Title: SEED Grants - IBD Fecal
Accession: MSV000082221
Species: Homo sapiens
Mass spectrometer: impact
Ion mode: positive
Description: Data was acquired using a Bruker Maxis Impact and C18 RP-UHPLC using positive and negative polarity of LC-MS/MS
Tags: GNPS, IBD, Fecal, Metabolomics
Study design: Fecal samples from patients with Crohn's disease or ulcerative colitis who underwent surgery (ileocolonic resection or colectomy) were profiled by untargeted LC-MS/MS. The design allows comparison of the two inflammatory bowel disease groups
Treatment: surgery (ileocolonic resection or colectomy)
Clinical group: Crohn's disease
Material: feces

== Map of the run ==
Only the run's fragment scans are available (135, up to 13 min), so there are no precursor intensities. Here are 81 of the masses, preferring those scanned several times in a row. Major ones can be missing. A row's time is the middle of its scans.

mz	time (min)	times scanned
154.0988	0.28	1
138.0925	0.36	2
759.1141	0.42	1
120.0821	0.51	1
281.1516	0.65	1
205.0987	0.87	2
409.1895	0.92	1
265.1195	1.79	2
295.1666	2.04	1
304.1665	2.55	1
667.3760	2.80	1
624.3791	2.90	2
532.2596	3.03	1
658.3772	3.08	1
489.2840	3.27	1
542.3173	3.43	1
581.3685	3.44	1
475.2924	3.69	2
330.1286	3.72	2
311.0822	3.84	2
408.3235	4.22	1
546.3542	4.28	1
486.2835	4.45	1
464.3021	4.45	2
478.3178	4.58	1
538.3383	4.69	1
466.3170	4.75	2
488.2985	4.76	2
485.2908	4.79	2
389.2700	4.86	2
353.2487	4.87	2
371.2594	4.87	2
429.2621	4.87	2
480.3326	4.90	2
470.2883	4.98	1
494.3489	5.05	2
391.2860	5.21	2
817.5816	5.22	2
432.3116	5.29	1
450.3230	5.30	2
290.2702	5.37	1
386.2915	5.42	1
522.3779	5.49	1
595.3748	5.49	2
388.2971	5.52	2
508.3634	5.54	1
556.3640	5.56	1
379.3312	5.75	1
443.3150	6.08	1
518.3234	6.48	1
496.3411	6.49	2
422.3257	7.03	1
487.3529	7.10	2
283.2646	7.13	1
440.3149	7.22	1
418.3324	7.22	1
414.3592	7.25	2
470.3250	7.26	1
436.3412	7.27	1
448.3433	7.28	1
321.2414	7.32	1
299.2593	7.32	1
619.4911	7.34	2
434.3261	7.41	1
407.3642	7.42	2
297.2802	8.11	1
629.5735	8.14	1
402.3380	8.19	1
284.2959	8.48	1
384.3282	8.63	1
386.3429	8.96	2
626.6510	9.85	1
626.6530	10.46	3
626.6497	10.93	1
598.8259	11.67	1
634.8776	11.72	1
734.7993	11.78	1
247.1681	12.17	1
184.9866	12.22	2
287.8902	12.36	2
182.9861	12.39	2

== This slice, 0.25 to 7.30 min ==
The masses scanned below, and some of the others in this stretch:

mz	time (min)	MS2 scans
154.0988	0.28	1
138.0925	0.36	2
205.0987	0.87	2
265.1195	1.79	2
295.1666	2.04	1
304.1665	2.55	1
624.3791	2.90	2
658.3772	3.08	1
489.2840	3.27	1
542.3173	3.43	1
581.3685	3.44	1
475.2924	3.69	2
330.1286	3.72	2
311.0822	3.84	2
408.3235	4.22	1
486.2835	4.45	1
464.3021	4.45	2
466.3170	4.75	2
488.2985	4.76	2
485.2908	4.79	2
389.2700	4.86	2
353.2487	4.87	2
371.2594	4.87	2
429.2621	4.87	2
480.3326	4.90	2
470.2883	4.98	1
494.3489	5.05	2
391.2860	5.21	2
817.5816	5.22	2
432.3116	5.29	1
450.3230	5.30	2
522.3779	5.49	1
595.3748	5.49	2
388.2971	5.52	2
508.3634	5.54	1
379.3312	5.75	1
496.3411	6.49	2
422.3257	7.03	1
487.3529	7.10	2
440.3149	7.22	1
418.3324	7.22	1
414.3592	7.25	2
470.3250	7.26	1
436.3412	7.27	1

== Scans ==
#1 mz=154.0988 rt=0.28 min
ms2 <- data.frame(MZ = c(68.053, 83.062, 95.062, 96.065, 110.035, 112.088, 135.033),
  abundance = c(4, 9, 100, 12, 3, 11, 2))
[M+H]+ of C7H11N3O; a weak lead is N-Acetylhistamine, CC(=O)NCCc1c[nH]cn1 or something close to it.
Assigned peaks: 83.062: C4H7N2+ loss of C3H5NO | 95.062: C5H7N2+ loss of C2H5NO | 112.088: C5H10N3+ loss of C2H2O
Structure candidates for C7H11N3O [M+H]+, most likely first: N-Acetylhistamine, CC(=O)NCCc1c[nH]cn1 0.47 | something else 0.53

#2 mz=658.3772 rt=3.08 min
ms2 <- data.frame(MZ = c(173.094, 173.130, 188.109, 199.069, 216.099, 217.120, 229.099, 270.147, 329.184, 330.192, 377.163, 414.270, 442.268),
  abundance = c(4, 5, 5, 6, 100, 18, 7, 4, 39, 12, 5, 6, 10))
Likely formula C29H51N7O10 ([M+H]+, ion C29H52N7O10+). A better scan would help confirm this.
Assigned peaks: 173.094: C7H13N2O3+ | 173.130: C8H17N2O2+ | 188.109: C12H14NO+ | 229.099: C13H13N2O2+

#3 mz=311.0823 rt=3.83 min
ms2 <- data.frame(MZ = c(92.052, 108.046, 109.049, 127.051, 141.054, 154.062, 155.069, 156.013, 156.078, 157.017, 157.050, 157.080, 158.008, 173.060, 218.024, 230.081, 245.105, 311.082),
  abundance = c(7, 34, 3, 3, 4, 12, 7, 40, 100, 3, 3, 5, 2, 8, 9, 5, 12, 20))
[M+H]+ of C12H14N4O4S, probably Sulfadimethoxine, COc1cc(NS(=O)(=O)c2ccc(N)cc2)nc(OC)n1. Class: Benzene and substituted derivatives.
Assigned peaks: 92.052: C6H6N+ (*c1ccc(N)cc1) | 108.046: C6H6NO+ | 154.062: C6H8N3O2+ (*Nc1cc(OC)nc(OC)n1) | 156.013: C6H6NO2S+ (*S(=O)(=O)c1ccc(N)cc1) | 156.078: C6H10N3O2+ (*Nc1cc(OC)nc(OC)n1) | 218.024: C6H8N3O4S+ (*S(=O)(=O)Nc1cc(OC)nc(OC)n1) | 245.105: C12H13N4O2+ loss of H2O2S | 311.082: precursor
Structure candidates for C12H14N4O4S [M+H]+, most likely first: Sulfadimethoxine, COc1cc(NS(=O)(=O)c2ccc(N)cc2)nc(OC)n1 0.79 | sulphamoprine, COc1cc(OC)nc(NS(=O)(=O)c2ccc(N)cc2)n1 0.09 | Sulfadoxine, COc1ncnc(NS(=O)(=O)c2ccc(N)cc2)c1OC 0.05 | something else 0.07

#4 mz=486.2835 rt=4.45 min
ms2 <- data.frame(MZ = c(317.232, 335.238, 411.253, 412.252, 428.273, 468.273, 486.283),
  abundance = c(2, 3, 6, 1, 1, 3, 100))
Likely formula C26H41NO6 ([M+Na]+, ion C26H41NNaO6+). Class: Steroids and steroid derivatives.
Assigned peaks: 411.253: C24H36NaO4+ loss of C2H5NO2 | 468.273: C26H39NNaO5+ loss of H2O | 486.283: precursor
Structure candidates for C26H41NO6 [M+Na]+, most likely first: 7-oxo-glycodeoxycholate, CC(CCC(=O)NCC(=O)O)C1CCC2C3C(=O)CC4CC(O)CCC4(C)C3CC(O)C12C 0.48 | something else 0.52

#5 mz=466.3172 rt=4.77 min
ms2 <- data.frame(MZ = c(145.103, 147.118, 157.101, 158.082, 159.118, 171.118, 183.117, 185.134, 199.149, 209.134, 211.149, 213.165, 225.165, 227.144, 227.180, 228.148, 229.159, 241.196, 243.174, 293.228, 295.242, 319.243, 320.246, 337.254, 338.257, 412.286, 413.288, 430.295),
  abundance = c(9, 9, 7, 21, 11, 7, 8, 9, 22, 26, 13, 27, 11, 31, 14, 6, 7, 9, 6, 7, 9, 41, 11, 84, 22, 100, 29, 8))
[M+H]+, C26H43NO6, CC(CCC(=O)NCC(=O)O)C1CCC2C3C(O)CC4CC(O)CCC4(C)C3CC(O)C12C, glycocholic acid [level 2] A positional isomer or stereoisomer could give the same spectrum. (Lipids and lipid-like molecules / Steroids and steroid derivatives).
Assigned peaks: 145.103: C11H13+ | 147.118: C11H15+ | 157.101: C12H13+ | 158.082: C7H12NO3+ (*C(C)CCC(=O)NCC(=O)O) | 159.118: C12H15+ | 171.118: C13H15+ | 183.117: C14H15+ | 185.134: C14H17+ | 199.149: C15H19+ | 209.134: C16H17+ | 211.149: C16H19+ | 213.165: C16H21+ | 225.165: C17H21+ | 227.144: C16H19O+ | 227.180: C17H23+ | 229.159: C16H21O+ | 241.196: C18H25+ | 243.174: C17H23O+ | 319.243: C24H31+ | 337.254: C24H33O+ | 412.286: C26H38NO3+ loss of 3 H2O

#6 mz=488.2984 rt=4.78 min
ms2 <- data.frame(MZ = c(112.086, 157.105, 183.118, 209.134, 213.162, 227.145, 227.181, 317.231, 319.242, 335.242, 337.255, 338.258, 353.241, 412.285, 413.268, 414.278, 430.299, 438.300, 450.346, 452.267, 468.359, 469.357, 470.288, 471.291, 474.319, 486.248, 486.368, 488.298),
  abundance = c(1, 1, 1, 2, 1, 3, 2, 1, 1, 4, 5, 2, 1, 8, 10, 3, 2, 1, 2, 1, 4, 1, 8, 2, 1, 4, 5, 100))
Comes out with scan 5, and together they fit one molecule, C26H43NO6, as [M+H]+ there and [M+Na]+ here. [M+Na]+ of C26H43NO6; a weak lead is glycocholic acid, CC(CCC(=O)NCC(=O)O)C1CCC2C3C(O)CC4CC(O)CCC4(C)C3CC(O)C12C or something close to it.
Assigned peaks: 183.118: C14H15+ | 227.145: C16H19O+ | 317.231: C24H29+ | 413.268: C24H38NaO4+ loss of C2H5NO2 | 470.288: C26H41NNaO5+ loss of H2O | 488.298: precursor
Structure candidates for C26H43NO6 [M+Na]+, most likely first: glycocholic acid, CC(CCC(=O)NCC(=O)O)C1CCC2C3C(O)CC4CC(O)CCC4(C)C3CC(O)C12C 0.07 | CNC(=O)OC1CCC2(C)C(C1)CC(O)C1C2CC(O)C2(C)C(C(C)CCC(=O)O)CCC12 0.05 | something else 0.88

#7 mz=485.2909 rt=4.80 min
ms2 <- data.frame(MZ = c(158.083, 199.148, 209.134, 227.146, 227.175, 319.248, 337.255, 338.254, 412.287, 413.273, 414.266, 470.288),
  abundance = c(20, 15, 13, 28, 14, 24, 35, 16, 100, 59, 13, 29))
Tentative composition C27H42NaO6+. Another ion of the same compound would help confirm this.
Assigned peaks: 209.134: C16H17+ | 227.146: C16H19O+ | 319.248: C17H35O5+

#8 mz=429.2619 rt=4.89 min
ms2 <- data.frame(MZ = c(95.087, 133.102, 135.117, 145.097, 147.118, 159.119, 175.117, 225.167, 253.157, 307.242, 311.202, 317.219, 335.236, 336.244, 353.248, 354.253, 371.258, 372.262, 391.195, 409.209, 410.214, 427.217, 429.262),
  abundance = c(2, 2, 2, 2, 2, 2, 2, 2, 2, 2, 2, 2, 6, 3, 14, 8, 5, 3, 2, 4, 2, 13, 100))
Tentatively 7-Ketodeoxycholic acid, CC(CCC(=O)O)C1CCC2C3C(=O)CC4CC(O)CCC4(C)C3CC(O)C12C (C24H38O5, [M+Na]+). Class: Steroids and steroid derivatives.
Assigned peaks: 95.087: C7H11+ | 133.102: C10H13+ | 147.118: C11H15+ | 159.119: C12H15+ | 225.167: C17H21+ | 253.157: C16H22NaO+ | 429.262: precursor
Structure candidates for C24H38O5 [M+Na]+, most likely first: 7-Ketodeoxycholic acid, CC(CCC(=O)O)C1CCC2C3C(=O)CC4CC(O)CCC4(C)C3CC(O)C12C 0.54 | CC(CCC(=O)O)C1CCC2C3C(=O)C(O)C4CC(O)CCC4(C)C3CCC12C 0.07 | CC(CCC(=O)O)C1CCC2C3C(=O)CC4CC(O)CCC4(C)C3C(O)CC12C 0.06 | something else 0.33

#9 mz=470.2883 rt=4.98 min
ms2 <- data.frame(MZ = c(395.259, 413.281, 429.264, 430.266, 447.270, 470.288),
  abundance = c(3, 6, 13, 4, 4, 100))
Tentative composition C26H41NNaO5+. Another ion of the same compound would help confirm this.
Assigned peaks: 395.259: C24H36NaO3+ loss of C2H5NO2 | 470.288: precursor

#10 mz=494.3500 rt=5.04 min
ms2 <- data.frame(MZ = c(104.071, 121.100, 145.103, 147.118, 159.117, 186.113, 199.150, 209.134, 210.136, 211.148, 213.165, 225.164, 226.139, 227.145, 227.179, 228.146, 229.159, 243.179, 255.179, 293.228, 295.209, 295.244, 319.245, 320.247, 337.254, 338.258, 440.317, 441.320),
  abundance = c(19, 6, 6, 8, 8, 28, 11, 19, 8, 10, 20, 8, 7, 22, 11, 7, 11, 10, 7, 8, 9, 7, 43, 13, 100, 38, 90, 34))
The ion is C28H48NO6+.
Assigned peaks: 104.071: C4H10NO2+ | 121.100: C9H13+ | 145.103: C11H13+ | 147.118: C11H15+ | 159.117: C12H15+ | 186.113: C9H16NO3+ | 199.150: C15H19+ | 209.134: C16H17+ | 211.148: C16H19+ | 213.165: C16H21+ | 225.164: C17H21+ | 227.145: C16H19O+ | 227.179: C17H23+ | 229.159: C16H21O+ | 255.179: C18H23O+ | 440.317: C28H42NO3+ loss of 3 H2O

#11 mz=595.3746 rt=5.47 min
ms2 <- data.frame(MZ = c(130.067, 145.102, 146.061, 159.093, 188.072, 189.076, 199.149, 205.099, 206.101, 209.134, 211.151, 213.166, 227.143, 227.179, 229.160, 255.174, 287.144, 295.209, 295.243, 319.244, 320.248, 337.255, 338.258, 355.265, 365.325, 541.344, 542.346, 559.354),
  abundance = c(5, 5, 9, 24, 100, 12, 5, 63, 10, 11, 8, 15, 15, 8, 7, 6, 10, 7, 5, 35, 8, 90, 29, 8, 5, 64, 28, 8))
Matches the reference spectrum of Trp-CA. Formula C35H50N2O6, ion [M+H]+, structure CC(CCC(=O)NC(Cc1c[nH]c2ccccc12)C(=O)O)C1CCC2C3C(O)CC4CC(O)CCC4(C)C3CC(O)C12C.
Assigned peaks: 130.067: C9H8N+ indolylmethyl (quinolinium) | 145.102: C11H13+ | 146.061: C9H8NO+ | 159.093: C10H11N2+ tryptophan immonium | 188.072: C11H10NO2+ (*C(Cc1c[nH]c2ccccc12)C(=O)O) | 199.149: C15H19+ | 205.099: C11H13N2O2+ (*NC(Cc1c[nH]c2ccccc12)C(=O)O) | 209.134: C16H17+ | 211.151: C16H19+ | 213.166: C16H21+ | 229.160: C16H21O+ | 295.209: C21H27O+ | 295.243: C22H31+ | 337.255: C24H33O+ | 541.344: C35H45N2O3+ loss of 3 H2O | 559.354: C35H47N2O4+ loss of 2 H2O

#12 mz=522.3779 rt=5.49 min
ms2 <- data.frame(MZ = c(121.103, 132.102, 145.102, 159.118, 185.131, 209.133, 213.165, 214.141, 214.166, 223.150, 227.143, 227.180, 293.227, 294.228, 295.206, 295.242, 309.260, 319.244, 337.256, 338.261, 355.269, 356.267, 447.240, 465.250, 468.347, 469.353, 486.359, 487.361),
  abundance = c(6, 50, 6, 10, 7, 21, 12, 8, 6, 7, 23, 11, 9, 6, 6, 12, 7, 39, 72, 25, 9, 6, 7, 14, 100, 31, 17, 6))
[M+H]+ of C30H51NO6: Leucocholic acid, CC(C)CC(NC(=O)CCC(C)C1CCC2C3C(O)CC4CC(O)CCC4(C)C3CC(O)C12C)C(=O)O, or an isomer much like it. Class: Steroids and steroid derivatives.
Assigned peaks: 121.103: C9H13+ | 132.102: C6H14NO2+ | 145.102: C11H13+ | 159.118: C12H15+ | 209.133: C16H17+ | 213.165: C16H21+ | 223.150: C17H19+ | 227.143: C16H19O+ | 227.180: C17H23+ | 294.228: C14H32NO5+ | 486.359: C30H48NO4+ loss of 2 H2O
Structure candidates for C30H51NO6 [M+H]+, most likely first: Leucocholic acid, CC(C)CC(NC(=O)CCC(C)C1CCC2C3C(O)CC4CC(O)CCC4(C)C3CC(O)C12C)C(=O)O 0.15 | Ile-CA, CCC(C)C(NC(=O)CCC(C)C1CCC2C3C(O)CC4CC(O)CCC4(C)C3CC(O)C12C)C(=O)O 0.05 | something else 0.80

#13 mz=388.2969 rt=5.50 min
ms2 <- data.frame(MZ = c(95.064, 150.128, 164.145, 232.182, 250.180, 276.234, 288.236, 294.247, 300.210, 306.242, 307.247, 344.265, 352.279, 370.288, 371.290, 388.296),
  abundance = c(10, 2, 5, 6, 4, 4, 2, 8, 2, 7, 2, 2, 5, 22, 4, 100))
Likely formula C23H37N3O2 ([M+H]+, ion C23H38N3O2+).
Assigned peaks: 150.128: C10H16N+ | 164.145: C11H18N+ | 232.182: C14H22N3+ | 250.180: C15H24NO2+ | 276.234: C18H30NO+ | 288.236: C19H30NO+ | 294.247: C18H32NO2+ loss of C5H6N2 | 300.210: C18H26N3O+ loss of C5H12O | 306.242: C19H32NO2+ loss of C4H6N2 | 352.279: C23H34N3+ loss of 2 H2O | 370.288: C23H36N3O+ loss of H2O | 388.296: precursor

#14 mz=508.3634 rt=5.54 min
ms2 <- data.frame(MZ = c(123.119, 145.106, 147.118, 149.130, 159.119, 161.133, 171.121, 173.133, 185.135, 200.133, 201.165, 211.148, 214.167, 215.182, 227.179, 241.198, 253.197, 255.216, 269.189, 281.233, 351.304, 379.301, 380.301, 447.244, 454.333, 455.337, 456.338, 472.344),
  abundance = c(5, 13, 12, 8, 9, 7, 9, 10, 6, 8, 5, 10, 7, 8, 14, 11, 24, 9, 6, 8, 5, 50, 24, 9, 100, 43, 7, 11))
Likely formula C29H49NO6 ([M+H]+, ion C29H50NO6+). Class: Steroids and steroid derivatives.
Assigned peaks: 123.119: C9H15+ | 147.118: C11H15+ | 159.119: C12H15+ | 161.133: C12H17+ | 173.133: C13H17+ | 185.135: C14H17+ | 201.165: C15H21+ | 211.148: C16H19+ | 215.182: C16H23+ | 227.179: C17H23+ | 241.198: C18H25+ | 253.197: C19H25+ | 269.189: C19H25O+ | 351.304: C26H39+ | 379.301: C27H39O+ | 454.333: C29H44NO3+ loss of 3 H2O | 472.344: C29H46NO4+ loss of 2 H2O
Structure candidates for C29H49NO6 [M+H]+, most likely first: CC(CCCC(C)C1CCC2C3C(O)CC4CC(O)CCC4(C)C3CC(O)C12C)C(=O)NCC(=O)O (in silico) 0.16 | something else 0.84

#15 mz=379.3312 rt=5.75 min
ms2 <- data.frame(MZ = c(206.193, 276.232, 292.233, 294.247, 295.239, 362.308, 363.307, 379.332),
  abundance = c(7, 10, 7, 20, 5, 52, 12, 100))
The ion is C23H43N2O2+.
Assigned peaks: 206.193: C14H24N+ | 276.232: C18H30NO+ | 294.247: C18H32NO2+ loss of C5H11N | 295.239: C17H31N2O2+ loss of C6H12 | 362.308: C23H40NO2+ loss of NH3 | 363.307: C22H39N2O2+ loss of CH4 | 379.332: precursor

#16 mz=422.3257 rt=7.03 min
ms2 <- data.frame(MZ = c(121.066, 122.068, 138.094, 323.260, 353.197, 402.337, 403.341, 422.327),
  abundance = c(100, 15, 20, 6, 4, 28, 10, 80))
Tentative composition C23H45NNaO4+.
Assigned peaks: 121.066: C8H9O+ | 138.094: C8H12NO+ | 422.327: precursor
Structure candidates for C23H45NO4 [M+Na]+, most likely first: 3-hydroxyoctadecanoyl valine, CCCCCCCCCCCCCCCC(O)CC(=O)NC(C(=O)O)C(C)C (in silico) 0.07 | CCCCCCCCCCCCCCCCC(O)C(=O)NC(C(=O)O)C(C)C (in silico) 0.03 | something else 0.90

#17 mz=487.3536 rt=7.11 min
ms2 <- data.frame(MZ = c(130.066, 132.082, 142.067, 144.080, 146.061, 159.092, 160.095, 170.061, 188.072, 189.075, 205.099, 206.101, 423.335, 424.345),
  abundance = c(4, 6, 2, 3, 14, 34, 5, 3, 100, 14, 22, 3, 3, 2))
Likely formula C29H46N2O4 ([M+H]+, ion C29H47N2O4+). Class: Carboxylic acids and derivatives.
Assigned peaks: 132.082: C9H10N+ | 146.061: C9H8NO+ | 159.092: C10H11N2+ | 188.072: C11H10NO2+ | 205.099: C11H13N2O2+
Structure candidates for C29H46N2O4 [M+H]+, most likely first: CCCCCCC(O)CCCCCCCCCCC(=O)NC(Cc1c[nH]c2ccccc12)C(=O)O (in silico) 0.09 | CCCCCCCCCC(O)CCCCCCCC(=O)NC(Cc1c[nH]c2ccccc12)C(=O)O (in silico) 0.06 | CCCCCCCC(O)CCCCCCCCCC(=O)NC(Cc1c[nH]c2ccccc12)C(=O)O (in silico) 0.05 | something else 0.80

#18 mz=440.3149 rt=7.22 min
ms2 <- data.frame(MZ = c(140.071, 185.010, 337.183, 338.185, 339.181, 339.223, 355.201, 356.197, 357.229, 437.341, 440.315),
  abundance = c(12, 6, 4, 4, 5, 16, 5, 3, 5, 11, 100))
The ion is C26H43NNaO3+. Another ion of the same compound would help confirm this.

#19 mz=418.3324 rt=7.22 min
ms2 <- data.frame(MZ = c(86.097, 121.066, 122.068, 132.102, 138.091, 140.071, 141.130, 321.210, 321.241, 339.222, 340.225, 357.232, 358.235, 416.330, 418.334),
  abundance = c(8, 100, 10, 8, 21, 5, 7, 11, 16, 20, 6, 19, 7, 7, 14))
Likely formula C26H43NO3 ([M+H]+, ion C26H44NO3+).
Assigned peaks: 86.097: C5H12N+ | 121.066: C8H9O+ | 132.102: C6H14NO2+ | 138.091: C8H12NO+ | 140.071: C7H10NO2+ | 321.241: C20H33O3+ loss of C6H11N
Structure candidates for C26H43NO3 [M+H]+, most likely first: PABA-C19:0, CCCCCCCCCCCCCCCCCCC(=O)Nc1ccc(C(=O)O)cc1 0.10 | something else 0.90

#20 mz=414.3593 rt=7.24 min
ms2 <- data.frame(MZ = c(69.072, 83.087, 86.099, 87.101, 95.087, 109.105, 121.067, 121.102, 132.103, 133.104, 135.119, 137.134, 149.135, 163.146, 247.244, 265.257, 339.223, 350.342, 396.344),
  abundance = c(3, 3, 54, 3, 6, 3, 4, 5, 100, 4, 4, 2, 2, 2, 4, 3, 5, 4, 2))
The ion is C24H48NO4+. Class: Carboxylic acids and derivatives.
Assigned peaks: 86.099: C5H12N+ | 95.087: C7H11+ | 121.067: C8H9O+ | 121.102: C9H13+ | 132.103: C6H14NO2+ | 350.342: C23H44NO+ loss of CH2O2 + H2O

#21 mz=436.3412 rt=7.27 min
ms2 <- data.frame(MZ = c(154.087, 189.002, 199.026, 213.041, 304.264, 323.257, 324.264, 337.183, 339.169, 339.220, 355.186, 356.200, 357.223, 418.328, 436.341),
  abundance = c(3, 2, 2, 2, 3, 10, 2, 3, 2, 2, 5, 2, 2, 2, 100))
The ion is C24H47NNaO4+. Another ion of the same compound would help confirm this.

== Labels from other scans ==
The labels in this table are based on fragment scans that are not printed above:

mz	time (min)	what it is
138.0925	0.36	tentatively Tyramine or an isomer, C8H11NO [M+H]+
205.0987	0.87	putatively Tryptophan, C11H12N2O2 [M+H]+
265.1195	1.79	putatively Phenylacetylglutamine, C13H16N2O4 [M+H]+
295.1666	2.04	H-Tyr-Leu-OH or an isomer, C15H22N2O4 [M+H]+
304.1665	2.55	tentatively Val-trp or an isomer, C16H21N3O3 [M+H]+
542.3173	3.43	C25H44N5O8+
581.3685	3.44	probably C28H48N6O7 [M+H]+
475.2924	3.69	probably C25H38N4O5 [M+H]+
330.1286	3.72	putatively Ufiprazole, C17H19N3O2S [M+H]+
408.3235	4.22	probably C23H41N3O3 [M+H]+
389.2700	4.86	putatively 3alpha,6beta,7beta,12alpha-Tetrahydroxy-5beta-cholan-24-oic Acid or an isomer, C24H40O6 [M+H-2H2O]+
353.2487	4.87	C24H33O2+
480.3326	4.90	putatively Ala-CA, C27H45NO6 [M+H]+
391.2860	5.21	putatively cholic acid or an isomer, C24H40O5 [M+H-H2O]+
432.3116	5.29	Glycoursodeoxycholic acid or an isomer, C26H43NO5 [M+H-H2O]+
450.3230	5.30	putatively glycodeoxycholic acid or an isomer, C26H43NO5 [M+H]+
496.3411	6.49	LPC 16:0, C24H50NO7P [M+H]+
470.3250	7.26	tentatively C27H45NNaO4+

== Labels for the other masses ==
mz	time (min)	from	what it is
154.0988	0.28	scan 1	tentatively N-Acetylhistamine or an isomer, C7H11N3O [M+H]+
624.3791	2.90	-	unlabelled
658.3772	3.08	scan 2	probably C29H51N7O10 [M+H]+
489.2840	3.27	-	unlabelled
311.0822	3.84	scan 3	likely Sulfadimethoxine, C12H14N4O4S [M+H]+, often an added standard
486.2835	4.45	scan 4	probably C26H41NO6 [M+Na]+
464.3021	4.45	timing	probably [M+H]+ of the molecule that gives 486.2835 (C26H41NO6)
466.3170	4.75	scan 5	putatively glycocholic acid, C26H43NO6 [M+H]+
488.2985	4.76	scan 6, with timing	probably [M+Na]+ of the molecule that gives 466.3170 (putatively glycocholic acid)
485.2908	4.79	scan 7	tentatively C27H42NaO6+
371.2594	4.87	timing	probably [M+H-2H2O]+ of the molecule that gives 429.2621 (tentatively 7-Ketodeoxycholic acid)
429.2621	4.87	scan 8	tentatively 7-Ketodeoxycholic acid, C24H38O5 [M+Na]+
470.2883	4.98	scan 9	tentatively C26H41NNaO5+
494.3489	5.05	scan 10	C28H48NO6+
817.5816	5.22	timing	probably [2M+H]+ of the molecule that gives 391.2860 (putatively cholic acid or an isomer)
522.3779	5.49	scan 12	Leucocholic acid or an isomer, C30H51NO6 [M+H]+
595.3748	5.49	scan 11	putatively Trp-CA, C35H50N2O6 [M+H]+
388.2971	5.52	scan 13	probably C23H37N3O2 [M+H]+
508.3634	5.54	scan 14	probably C29H49NO6 [M+H]+
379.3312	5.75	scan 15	C23H43N2O2+
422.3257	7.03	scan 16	tentatively C23H45NNaO4+
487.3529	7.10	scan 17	probably C29H46N2O4 [M+H]+
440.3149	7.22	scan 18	probably C26H43NNaO3+
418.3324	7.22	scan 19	probably C26H43NO3 [M+H]+
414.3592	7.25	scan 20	C24H48NO4+
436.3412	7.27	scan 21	probably C24H47NNaO4+

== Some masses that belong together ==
- At 4.45 min, 2 masses probably come from one molecule, C26H41NO6: 486.2835 [M+Na]+ and 464.3021 [M+H]+.
- At 4.75 min, 2 masses probably come from one molecule, putatively glycocholic acid (C26H43NO6): 466.3170 [M+H]+ and 488.2985 [M+Na]+.
- At 4.87 min, 2 masses probably come from one molecule, tentatively 7-Ketodeoxycholic acid (C24H38O5): 429.2621 [M+Na]+ and 371.2594 [M+H-2H2O]+.
- At 5.21 min, 2 masses probably come from one molecule, putatively cholic acid or an isomer (C24H40O5): 391.2860 [M+H-H2O]+ and 817.5816 [2M+H]+.